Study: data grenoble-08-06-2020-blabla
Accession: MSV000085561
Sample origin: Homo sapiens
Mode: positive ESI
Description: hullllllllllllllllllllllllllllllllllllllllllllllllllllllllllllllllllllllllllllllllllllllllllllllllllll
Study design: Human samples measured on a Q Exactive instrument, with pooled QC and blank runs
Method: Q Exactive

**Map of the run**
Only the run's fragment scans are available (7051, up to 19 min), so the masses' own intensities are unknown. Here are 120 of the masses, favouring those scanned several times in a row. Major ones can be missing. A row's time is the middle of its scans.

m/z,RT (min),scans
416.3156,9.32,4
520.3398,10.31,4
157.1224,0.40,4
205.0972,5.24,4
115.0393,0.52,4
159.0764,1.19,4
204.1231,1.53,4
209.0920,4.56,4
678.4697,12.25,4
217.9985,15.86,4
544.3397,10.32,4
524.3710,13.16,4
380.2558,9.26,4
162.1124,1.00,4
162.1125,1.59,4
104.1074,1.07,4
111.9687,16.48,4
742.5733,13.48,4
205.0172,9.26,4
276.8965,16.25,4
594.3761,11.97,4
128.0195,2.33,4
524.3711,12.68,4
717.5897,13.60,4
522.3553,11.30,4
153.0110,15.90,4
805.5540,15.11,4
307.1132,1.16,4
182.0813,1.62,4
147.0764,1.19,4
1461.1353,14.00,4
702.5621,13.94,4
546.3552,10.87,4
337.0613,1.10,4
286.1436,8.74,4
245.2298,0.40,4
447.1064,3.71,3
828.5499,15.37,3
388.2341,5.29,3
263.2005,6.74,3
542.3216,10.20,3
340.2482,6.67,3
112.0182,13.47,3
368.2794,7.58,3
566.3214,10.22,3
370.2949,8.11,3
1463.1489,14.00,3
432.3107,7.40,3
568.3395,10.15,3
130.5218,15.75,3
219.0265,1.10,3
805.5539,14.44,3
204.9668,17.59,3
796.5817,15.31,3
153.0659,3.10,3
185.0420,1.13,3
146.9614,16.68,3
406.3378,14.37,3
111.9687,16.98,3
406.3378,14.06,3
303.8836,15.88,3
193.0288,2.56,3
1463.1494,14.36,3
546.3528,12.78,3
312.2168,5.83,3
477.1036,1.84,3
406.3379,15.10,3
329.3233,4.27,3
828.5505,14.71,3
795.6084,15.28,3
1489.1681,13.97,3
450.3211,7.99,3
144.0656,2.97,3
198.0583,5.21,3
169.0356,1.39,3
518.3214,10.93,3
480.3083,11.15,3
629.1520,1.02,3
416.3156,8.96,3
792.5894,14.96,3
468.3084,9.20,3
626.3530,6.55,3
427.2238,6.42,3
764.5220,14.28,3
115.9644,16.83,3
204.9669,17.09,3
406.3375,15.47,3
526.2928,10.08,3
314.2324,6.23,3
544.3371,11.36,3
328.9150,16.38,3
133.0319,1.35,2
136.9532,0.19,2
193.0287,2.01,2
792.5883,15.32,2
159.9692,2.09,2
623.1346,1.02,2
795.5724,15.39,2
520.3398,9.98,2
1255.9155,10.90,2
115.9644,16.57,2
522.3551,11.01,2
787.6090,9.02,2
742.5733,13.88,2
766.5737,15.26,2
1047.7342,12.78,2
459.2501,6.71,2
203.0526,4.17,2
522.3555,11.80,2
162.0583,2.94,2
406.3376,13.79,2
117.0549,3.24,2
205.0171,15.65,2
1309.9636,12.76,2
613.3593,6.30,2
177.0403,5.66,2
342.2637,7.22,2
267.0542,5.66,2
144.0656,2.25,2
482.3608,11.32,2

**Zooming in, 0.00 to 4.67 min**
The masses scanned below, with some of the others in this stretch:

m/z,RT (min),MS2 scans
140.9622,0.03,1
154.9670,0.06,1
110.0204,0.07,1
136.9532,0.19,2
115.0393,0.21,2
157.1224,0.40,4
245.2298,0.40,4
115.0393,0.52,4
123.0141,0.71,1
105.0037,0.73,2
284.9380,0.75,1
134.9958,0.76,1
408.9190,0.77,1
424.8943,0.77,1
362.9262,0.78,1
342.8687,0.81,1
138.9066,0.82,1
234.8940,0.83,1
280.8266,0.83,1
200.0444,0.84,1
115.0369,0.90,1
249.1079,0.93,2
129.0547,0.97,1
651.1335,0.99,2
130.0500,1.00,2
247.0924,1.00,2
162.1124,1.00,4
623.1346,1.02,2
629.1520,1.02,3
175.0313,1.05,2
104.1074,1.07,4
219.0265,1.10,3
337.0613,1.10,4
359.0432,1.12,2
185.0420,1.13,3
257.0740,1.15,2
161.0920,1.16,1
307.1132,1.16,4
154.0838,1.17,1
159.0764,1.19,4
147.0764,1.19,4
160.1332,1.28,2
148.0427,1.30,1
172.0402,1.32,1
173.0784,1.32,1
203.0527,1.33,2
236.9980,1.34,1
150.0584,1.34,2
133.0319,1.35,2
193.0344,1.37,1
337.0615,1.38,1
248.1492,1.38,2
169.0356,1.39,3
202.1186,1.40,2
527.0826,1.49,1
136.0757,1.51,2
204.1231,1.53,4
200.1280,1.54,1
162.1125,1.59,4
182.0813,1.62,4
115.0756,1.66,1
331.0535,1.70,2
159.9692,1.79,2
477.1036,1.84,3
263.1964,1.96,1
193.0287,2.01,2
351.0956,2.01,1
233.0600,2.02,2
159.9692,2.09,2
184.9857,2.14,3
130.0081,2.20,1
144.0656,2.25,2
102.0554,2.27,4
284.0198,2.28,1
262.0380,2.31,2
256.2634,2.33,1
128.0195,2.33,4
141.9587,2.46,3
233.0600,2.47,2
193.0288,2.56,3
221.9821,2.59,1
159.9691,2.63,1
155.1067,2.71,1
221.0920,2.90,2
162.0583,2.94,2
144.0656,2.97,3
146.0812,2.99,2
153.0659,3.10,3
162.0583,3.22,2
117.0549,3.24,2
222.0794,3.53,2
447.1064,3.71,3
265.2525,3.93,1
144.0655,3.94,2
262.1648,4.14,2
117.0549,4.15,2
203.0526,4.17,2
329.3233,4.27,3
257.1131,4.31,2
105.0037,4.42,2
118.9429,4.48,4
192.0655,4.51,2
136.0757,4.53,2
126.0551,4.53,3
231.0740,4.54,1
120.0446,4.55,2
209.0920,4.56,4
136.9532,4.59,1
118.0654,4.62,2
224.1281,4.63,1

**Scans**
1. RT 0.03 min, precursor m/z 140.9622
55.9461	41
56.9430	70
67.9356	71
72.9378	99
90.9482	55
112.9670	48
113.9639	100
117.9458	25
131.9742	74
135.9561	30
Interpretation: Reads as inorganic or metal-containing ion. Estimated probability 0.80.

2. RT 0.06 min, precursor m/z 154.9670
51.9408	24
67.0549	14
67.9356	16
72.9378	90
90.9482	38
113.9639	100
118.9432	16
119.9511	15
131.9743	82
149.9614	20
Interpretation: Reads as inorganic or metal-containing ion. Estimated probability 0.80.

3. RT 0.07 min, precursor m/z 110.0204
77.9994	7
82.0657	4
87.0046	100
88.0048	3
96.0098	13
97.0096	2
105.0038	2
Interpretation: Reads as inorganic or metal-containing ion. Estimated probability 0.92.

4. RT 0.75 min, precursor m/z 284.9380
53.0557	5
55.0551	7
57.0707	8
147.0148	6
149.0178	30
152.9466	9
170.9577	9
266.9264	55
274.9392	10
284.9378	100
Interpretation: Reads as inorganic or metal-containing ion. Estimated probability 0.80.

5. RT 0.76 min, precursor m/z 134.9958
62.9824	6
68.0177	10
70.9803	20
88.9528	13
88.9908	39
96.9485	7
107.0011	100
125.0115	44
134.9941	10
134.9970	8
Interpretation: Neutral losses: CO to 107.0011, CH2O2 to 88.9908, CH2O2 + H2O to 70.9803.

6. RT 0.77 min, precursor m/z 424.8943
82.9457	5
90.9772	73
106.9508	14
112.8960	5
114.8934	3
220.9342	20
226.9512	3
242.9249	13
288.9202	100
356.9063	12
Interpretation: Reads as inorganic or metal-containing ion. Estimated probability 0.80.

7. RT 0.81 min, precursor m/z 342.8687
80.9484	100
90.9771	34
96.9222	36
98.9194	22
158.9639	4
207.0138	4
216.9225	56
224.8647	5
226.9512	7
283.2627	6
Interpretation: Reads as inorganic or metal-containing ion. Estimated probability 0.80.

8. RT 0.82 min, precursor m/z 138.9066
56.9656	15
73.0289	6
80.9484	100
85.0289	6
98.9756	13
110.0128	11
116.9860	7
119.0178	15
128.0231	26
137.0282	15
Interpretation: No annotation.

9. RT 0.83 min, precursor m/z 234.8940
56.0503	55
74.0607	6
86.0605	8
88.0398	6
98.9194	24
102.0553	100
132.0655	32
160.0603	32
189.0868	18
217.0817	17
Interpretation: Unassigned.

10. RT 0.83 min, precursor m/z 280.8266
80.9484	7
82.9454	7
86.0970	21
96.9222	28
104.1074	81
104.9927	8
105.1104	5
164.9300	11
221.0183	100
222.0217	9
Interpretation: No annotation.

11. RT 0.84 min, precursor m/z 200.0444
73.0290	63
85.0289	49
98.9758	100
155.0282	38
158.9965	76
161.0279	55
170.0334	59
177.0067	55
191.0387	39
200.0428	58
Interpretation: Likely calcium adduct ion: CaC4H13N2O3Na+. Estimated probability 0.63.

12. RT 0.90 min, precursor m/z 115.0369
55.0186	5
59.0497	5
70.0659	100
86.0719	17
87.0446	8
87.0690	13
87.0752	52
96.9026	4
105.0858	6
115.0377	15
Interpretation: Not annotated.

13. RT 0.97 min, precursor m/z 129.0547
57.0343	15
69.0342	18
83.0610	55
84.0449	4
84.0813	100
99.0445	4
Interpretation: Neutral losses: C2H4O2 to 69.0342. By mass alone: 83.0610 C4H7N2+.

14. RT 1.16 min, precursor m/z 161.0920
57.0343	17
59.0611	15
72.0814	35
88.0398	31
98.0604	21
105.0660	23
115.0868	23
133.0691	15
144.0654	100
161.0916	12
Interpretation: C6H13N2O3+; most likely C6H12N2O3 as [M+H]+. No structure assigned. Estimated probability 0.77. Class: Carboxylic acids and derivatives.
Assigned peaks:
57.0343 C3H5O+
59.0611 C2H7N2+
72.0814 C4H10N+
88.0398 C3H6NO2+
98.0604 C5H8NO+
105.0660 C3H9N2O2+
115.0868 C5H11N2O+
144.0654 C6H10NO3+
161.0916 C6H13N2O3+ (precursor)
Chance of each structure for C6H12N2O3 [M+H]+:
2-amino-3-(propanoylamino)propanoic acid, CCC(=O)NCC(N)C(=O)O (14%)
CCC(=O)NC(CN)C(=O)O (in silico) (11%)
none of these (75%)

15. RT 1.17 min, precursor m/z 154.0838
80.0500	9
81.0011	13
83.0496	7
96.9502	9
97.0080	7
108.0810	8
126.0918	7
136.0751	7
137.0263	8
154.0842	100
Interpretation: Composition C6H13NNaO2+; not identified further. This ion alone may not settle the call.

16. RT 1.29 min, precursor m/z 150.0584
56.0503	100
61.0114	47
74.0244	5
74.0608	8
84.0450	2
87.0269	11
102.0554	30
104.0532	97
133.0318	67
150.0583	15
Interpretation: [M+H]+ of Methionine (C5H11NO2S); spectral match. CSCCC(N)C(=O)O. Compound class: Organic acids and derivatives / Carboxylic acids and derivatives.
Assigned peaks:
56.0503 C3H6N+
61.0114 C2H5S+
74.0244 C2H4NO2+
74.0608 C3H8NO+
84.0450 C4H6NO+
87.0269 C4H7S+
102.0554 C4H8NO2+
104.0532 C4H10NS+
133.0318 C5H9O2S+
150.0583 C5H12NO2S+ (precursor)

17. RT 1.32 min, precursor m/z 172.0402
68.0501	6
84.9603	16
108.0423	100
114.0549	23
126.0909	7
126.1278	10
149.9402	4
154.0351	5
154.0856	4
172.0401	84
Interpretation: Appears at about the same time as scan 16, and together they fit one molecule, C5H11NO2S, as [M+H]+ there and [M+Na]+ here. The ion is then C5H11NNaO2S+.
Assigned peaks:
68.0501 C4H6N+
108.0423 C4H7NNaO+
114.0549 C5H8NO2+
172.0401 C5H11NNaO2S+ (precursor)

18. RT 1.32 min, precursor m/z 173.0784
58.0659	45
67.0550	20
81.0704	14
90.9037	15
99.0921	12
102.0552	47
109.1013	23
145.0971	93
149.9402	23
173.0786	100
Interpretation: Ion formula probably C6H14NaO4+. This spectrum alone may not be enough to confirm it. Much of the strong signal is not assigned to this ion.

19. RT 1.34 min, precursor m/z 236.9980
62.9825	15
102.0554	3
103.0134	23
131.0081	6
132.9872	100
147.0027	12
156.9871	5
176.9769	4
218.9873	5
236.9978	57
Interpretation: Ranked ion formulas (unconfirmed): C7H10O5PS+ 0.09.

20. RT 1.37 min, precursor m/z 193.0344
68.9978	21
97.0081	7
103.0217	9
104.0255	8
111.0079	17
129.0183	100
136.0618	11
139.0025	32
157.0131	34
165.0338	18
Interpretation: [M+H]+ of C6H8O7, probably Citric acid, O=C(O)CC(O)(CC(=O)O)C(=O)O. Estimated probability 0.84. Class: Carboxylic acids and derivatives.
Assigned peaks:
68.9978 C3HO2+
111.0079 C5H3O3+
129.0183 C5H5O4+
157.0131 C6H5O5+
Chance of each structure for C6H8O7 [M+H]+:
Citric acid, O=C(O)CC(O)(CC(=O)O)C(=O)O (84%)
none of these (16%)

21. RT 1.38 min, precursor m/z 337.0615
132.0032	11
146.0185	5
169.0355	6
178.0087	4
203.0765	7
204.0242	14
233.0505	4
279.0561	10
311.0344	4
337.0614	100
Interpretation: Unknown.

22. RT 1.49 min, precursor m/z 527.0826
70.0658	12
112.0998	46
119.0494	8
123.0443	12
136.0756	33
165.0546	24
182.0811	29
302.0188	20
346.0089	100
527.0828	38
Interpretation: By mass alone: 123.0443 C7H7O2+, 70.0658 C4H8N+.

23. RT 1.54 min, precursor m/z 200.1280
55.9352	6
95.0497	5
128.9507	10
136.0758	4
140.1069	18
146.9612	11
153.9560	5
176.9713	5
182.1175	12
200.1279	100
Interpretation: Composition C10H18NO3+; not identified further. This scan alone may not settle the call.

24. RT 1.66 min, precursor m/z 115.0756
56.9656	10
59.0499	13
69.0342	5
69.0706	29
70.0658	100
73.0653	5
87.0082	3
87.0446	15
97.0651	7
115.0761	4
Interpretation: Neutral losses: C2H4 to 87.0446, CH2O2 to 69.0706. By mass alone: 97.0651 C6H9O+, 87.0446 C4H7O2+, 70.0658 C4H8N+, 69.0706 C5H9+, 69.0342 C4H5O+.

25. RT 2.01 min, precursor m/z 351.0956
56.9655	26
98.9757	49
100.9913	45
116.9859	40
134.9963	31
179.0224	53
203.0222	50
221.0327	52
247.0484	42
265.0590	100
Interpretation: Likely calcium adduct ion: CaC12H23O9+. Estimated probability 0.80.

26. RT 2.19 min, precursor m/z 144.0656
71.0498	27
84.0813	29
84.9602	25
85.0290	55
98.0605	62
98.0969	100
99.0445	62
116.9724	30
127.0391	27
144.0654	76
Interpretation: Composition C6H10NO3+; not identified further. Estimated probability 1.00.
Assigned peaks:
71.0498 C4H7O+
85.0290 C4H5O2+
98.0605 C5H8NO+
99.0445 C5H7O2+
127.0391 C6H7O3+
144.0654 C6H10NO3+ (precursor)

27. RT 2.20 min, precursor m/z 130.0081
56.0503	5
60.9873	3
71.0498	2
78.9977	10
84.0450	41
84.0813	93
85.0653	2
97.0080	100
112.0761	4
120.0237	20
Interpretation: Likely aluminium adduct ion: AlC3H5NO3+. Estimated probability 0.52.

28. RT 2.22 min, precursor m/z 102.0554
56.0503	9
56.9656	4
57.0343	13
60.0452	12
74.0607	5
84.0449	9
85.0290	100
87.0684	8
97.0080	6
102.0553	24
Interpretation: C4H8NO2+; most likely C4H7NO2 as [M+H]+. No structure assigned. Estimated probability 0.75.
Assigned peaks:
56.0503 C3H6N+
57.0343 C3H5O+
60.0452 C2H6NO+
74.0607 C3H8NO+
84.0449 C4H6NO+
85.0290 C4H5O2+
102.0553 C4H8NO2+ (precursor)
Chance of each structure for C4H7NO2 [M+H]+:
Acetoacetamide, CC(=O)CC(N)=O (27%)
none of these (73%)

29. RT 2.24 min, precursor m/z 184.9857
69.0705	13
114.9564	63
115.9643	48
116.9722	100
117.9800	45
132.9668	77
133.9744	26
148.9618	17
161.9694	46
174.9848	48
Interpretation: Reads as inorganic or metal-containing ion. Estimated probability 0.80.

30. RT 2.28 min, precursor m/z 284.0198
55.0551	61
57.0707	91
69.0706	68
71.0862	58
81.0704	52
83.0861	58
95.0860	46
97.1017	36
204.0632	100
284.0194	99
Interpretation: C9H11NNaO6S+; most likely C9H11NO6S as [M+Na]+. No structure assigned. Estimated probability 0.75.
Assigned peaks:
55.0551 C4H7+
57.0707 C4H9+
69.0706 C5H9+
81.0704 C6H9+
83.0861 C6H11+
95.0860 C7H11+
204.0632 C9H11NNaO3+
284.0194 C9H11NNaO6S+ (precursor)
Chance of each structure for C9H11NO6S [M+Na]+:
tyrosine O-sulfate, NC(Cc1ccc(OS(=O)(=O)O)cc1)C(=O)O (15%)
none of these (85%)

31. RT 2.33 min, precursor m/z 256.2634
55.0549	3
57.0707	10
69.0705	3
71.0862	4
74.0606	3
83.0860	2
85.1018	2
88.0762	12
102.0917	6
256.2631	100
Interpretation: [M+H]+ of C16H33NO; probably Palmitamide, CCCCCCCCCCCCCCCC(N)=O or a near isomer. Estimated probability 0.72. Class: Fatty Acyls.
Assigned peaks:
55.0549 C4H7+
57.0707 C4H9+
69.0705 C5H9+
71.0862 C5H11+
74.0606 C3H8NO+
83.0860 C6H11+
85.1018 C6H13+
88.0762 C4H10NO+
102.0917 C5H12NO+
256.2631 C16H34NO+ (precursor)

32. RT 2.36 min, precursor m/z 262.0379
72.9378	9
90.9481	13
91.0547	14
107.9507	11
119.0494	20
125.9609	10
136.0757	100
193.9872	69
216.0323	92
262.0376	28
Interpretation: Elutes with scan 30, and the two masses fit one molecule, C9H11NO6S, as [M+Na]+ there and [M+H]+ here. [M+H]+ of C9H11NO6S, probably tyrosine O-sulfate, NC(Cc1ccc(OS(=O)(=O)O)cc1)C(=O)O. Estimated probability 0.74. Class: Carboxylic acids and derivatives.
Assigned peaks:
91.0547 C7H7+ benzyl/tropylium
119.0494 C8H7O+
136.0757 C8H10NO+ tyrosine immonium
216.0323 C8H10NO4S+
262.0376 C9H12NO6S+ (precursor)
Chance of each structure for C9H11NO6S [M+H]+:
tyrosine O-sulfate, NC(Cc1ccc(OS(=O)(=O)O)cc1)C(=O)O (74%)
N-sulfotyrosine, O=C(O)C(Cc1ccc(O)cc1)NS(=O)(=O)O (5%)
none of these (21%)

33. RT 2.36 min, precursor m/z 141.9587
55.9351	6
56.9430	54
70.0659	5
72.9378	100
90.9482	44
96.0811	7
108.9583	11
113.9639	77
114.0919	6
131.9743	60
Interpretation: Reads as inorganic or metal-containing ion. Estimated probability 0.80.

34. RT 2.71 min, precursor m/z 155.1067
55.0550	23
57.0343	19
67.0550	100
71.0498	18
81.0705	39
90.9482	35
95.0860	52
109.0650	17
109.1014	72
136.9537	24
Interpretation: C9H15O2+; most likely C9H14O2 as [M+H]+. No structure assigned. Estimated probability 0.82.
Assigned peaks:
55.0550 C4H7+
57.0343 C3H5O+
67.0550 C5H7+
71.0498 C4H7O+
81.0705 C6H9+
95.0860 C7H11+
109.0650 C7H9O+
109.1014 C8H13+

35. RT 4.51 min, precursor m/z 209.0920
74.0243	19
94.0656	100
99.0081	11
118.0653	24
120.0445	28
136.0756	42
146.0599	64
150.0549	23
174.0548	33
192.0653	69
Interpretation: [M+H]+, C10H12N2O3, Nc1ccccc1C(=O)CC(N)C(=O)O, Kynurenine [level 2]. Class: Organic oxygen compounds / Organooxygen compounds.
Assigned peaks:
74.0243 C2H4NO2+
94.0656 C6H8N+ from *c1ccccc1N
99.0081 C4H3O3+
118.0653 C8H8N+
120.0445 C7H6NO+ from *C(=O)c1ccccc1N
136.0756 C8H10NO+ from *CC(=O)c1ccccc1N
146.0599 C9H8NO+
150.0549 C8H8NO2+
174.0548 C10H8NO2+
192.0653 C10H10NO3+

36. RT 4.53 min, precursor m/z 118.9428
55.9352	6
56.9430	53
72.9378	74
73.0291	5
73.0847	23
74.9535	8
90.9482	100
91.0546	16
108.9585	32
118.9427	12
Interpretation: Reads as inorganic or metal-containing ion. Estimated probability 0.80.

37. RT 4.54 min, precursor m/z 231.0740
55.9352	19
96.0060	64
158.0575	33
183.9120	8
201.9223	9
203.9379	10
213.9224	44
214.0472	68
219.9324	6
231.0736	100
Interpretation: Comes out with scan 35, and together they fit one molecule, C10H12N2O3, as [M+H]+ there and [M+Na]+ here. [M+Na]+ of C10H12N2O3, probably Kynurenine, Nc1ccccc1C(=O)CC(N)C(=O)O. Estimated probability 0.84. Class: Organooxygen compounds.
Assigned peaks:
96.0060 C2H3NNaO2+
158.0575 C8H9NNaO+
214.0472 C10H9NNaO3+
231.0736 C10H12N2NaO3+ (precursor)
Chance of each structure for C10H12N2O3 [M+Na]+:
Kynurenine, Nc1ccccc1C(=O)CC(N)C(=O)O (84%)
none of these (16%)

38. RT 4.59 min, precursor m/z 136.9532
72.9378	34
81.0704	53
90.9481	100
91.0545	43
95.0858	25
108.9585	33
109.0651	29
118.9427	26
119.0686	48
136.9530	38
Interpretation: Likely iron adduct ion: FeCH5O4+. Estimated probability 0.97.

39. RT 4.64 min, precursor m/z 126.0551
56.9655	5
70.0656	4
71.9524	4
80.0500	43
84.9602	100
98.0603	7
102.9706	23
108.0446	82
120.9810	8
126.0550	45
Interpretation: C6H8NO2+; most likely C6H7NO2 as [M+H]+. No structure assigned. Estimated probability 0.94. Class: Phenols.
Assigned peaks:
70.0656 C4H8N+
80.0500 C5H6N+
98.0603 C5H8NO+
108.0446 C6H6NO+
126.0550 C6H8NO2+ (precursor)
Chance of each structure for C6H7NO2 [M+H]+:
4-aminobenzene-1,3-diol, Nc1ccc(O)cc1O (9%)
4-Aminocatechol, Nc1ccc(O)c(O)c1 (9%)
3-aminobenzene-1,2-diol, Nc1cccc(O)c1O (7%)
2-aminobenzene-1,3-diol, Nc1c(O)cccc1O (5%)
aminohydroquinone, Nc1cc(O)ccc1O (4%)
none of these (66%)

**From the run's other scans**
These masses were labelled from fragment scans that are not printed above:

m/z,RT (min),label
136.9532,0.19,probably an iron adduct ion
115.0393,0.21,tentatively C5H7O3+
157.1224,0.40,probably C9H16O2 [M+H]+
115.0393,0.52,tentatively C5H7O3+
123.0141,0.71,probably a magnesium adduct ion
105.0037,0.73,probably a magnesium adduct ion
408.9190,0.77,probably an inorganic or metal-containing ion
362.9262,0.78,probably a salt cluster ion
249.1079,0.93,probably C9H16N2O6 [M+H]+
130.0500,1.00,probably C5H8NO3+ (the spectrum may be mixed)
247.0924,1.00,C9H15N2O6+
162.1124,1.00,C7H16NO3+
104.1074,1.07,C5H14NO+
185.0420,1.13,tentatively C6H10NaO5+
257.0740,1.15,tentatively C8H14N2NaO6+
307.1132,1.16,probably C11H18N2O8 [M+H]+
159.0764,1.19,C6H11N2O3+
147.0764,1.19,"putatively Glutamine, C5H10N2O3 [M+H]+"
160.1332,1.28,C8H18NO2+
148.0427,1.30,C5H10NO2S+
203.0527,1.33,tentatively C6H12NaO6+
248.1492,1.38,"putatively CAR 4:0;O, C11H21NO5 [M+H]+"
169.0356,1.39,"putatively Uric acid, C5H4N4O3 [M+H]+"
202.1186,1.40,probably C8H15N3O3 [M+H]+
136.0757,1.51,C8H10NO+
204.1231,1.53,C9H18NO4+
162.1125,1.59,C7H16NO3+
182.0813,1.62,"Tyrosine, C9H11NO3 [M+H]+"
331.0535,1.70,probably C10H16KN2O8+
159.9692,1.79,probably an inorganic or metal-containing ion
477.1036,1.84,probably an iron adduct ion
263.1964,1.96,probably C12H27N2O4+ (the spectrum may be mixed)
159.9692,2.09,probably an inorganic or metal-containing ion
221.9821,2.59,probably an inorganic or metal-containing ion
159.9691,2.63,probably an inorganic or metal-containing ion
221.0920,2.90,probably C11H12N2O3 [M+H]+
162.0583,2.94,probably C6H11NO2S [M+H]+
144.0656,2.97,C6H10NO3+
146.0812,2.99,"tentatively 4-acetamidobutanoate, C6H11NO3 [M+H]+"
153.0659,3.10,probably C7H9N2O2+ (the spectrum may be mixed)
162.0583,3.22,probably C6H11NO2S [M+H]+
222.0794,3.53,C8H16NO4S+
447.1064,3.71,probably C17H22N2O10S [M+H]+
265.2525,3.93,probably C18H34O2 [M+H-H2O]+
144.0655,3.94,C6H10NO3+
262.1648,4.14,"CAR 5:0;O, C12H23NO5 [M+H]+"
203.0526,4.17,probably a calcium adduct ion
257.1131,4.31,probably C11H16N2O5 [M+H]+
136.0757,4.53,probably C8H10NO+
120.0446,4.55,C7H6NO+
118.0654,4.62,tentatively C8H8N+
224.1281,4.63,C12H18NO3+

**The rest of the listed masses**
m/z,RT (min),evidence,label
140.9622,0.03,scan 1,probably an inorganic or metal-containing ion
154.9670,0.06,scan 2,probably an inorganic or metal-containing ion
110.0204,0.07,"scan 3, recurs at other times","probably an inorganic or metal-containing ion (perhaps background, or a peak's tail)"
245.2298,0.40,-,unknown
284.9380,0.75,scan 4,probably an inorganic or metal-containing ion
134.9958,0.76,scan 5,unknown
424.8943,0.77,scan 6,probably an inorganic or metal-containing ion
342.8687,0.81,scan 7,probably an inorganic or metal-containing ion
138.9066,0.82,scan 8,unknown
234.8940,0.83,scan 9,unknown
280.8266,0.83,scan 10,unknown
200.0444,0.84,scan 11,probably a calcium adduct ion
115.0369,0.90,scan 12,unknown
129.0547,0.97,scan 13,unknown
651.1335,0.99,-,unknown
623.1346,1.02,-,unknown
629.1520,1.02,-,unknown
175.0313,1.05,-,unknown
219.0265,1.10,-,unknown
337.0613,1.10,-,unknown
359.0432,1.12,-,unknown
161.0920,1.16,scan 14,probably C6H12N2O3 [M+H]+
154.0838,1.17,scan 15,probably C6H13NNaO2+
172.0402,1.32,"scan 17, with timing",probably [M+Na]+ of the molecule that gives 150.0584 (putatively Methionine)
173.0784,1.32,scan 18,tentatively C6H14NaO4+ (the spectrum may be mixed)
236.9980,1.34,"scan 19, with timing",probably [M+2Na-H]+ of the molecule that gives 193.0344 (likely Citric acid)
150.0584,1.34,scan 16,"putatively Methionine, C5H11NO2S [M+H]+"
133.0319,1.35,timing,probably [M+H-NH3]+ of the molecule that gives 150.0584 (putatively Methionine)
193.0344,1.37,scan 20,"likely Citric acid, C6H8O7 [M+H]+"
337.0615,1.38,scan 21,unknown
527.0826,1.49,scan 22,unknown
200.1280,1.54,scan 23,probably C10H18NO3+
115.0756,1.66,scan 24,unknown
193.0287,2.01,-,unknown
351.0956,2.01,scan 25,probably a calcium adduct ion
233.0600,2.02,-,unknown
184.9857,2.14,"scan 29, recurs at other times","probably an inorganic or metal-containing ion (perhaps background, or a peak's tail)"
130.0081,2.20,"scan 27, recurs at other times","probably an aluminium adduct ion (perhaps background, or a peak's tail)"
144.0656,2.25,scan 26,C6H10NO3+
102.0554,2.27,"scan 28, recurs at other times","probably C4H7NO2 [M+H]+ (perhaps background, or a peak's tail)"
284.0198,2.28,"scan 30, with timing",probably [M+Na]+ of the molecule that gives 262.0380 (likely tyrosine O-sulfate)
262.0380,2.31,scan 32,"likely tyrosine O-sulfate, C9H11NO6S [M+H]+"
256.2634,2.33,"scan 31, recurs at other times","likely Palmitamide or an isomer, C16H33NO [M+H]+, usually a lab contaminant (perhaps background, or a peak's tail)"
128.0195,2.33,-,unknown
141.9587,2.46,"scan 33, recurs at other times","probably an inorganic or metal-containing ion (perhaps background, or a peak's tail)"
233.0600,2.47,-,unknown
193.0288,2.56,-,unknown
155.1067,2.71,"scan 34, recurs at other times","probably C9H14O2 [M+H]+ (perhaps background, or a peak's tail)"
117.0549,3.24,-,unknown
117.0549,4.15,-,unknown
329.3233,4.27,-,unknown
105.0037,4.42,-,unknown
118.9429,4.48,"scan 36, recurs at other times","probably an inorganic or metal-containing ion (perhaps background, or a peak's tail)"
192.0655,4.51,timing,probably [M+H-NH3]+ of the molecule that gives 209.0920 (putatively Kynurenine)
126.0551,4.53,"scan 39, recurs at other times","probably C6H7NO2 [M+H]+ (perhaps background, or a peak's tail)"
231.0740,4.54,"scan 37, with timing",probably [M+Na]+ of the molecule that gives 209.0920 (putatively Kynurenine)
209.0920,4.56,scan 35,"putatively Kynurenine, C10H12N2O3 [M+H]+"
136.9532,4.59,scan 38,probably an iron adduct ion

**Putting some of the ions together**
- At 1.34 min, 3 masses probably come from one molecule, putatively Methionine (C5H11NO2S): 150.0584 [M+H]+, 172.0402 [M+Na]+ and 133.0319 [M+H-NH3]+.
- At 1.37 min, 2 masses probably come from one molecule, likely Citric acid (C6H8O7): 193.0344 [M+H]+ and 236.9980 [M+2Na-H]+.
- At 2.31 min, 2 masses probably come from one molecule, likely tyrosine O-sulfate (C9H11NO6S): 262.0380 [M+H]+ and 284.0198 [M+Na]+.
- At 4.56 min, 3 masses probably come from one molecule, putatively Kynurenine (C10H12N2O3): 209.0920 [M+H]+, 231.0740 [M+Na]+ and 192.0655 [M+H-NH3]+.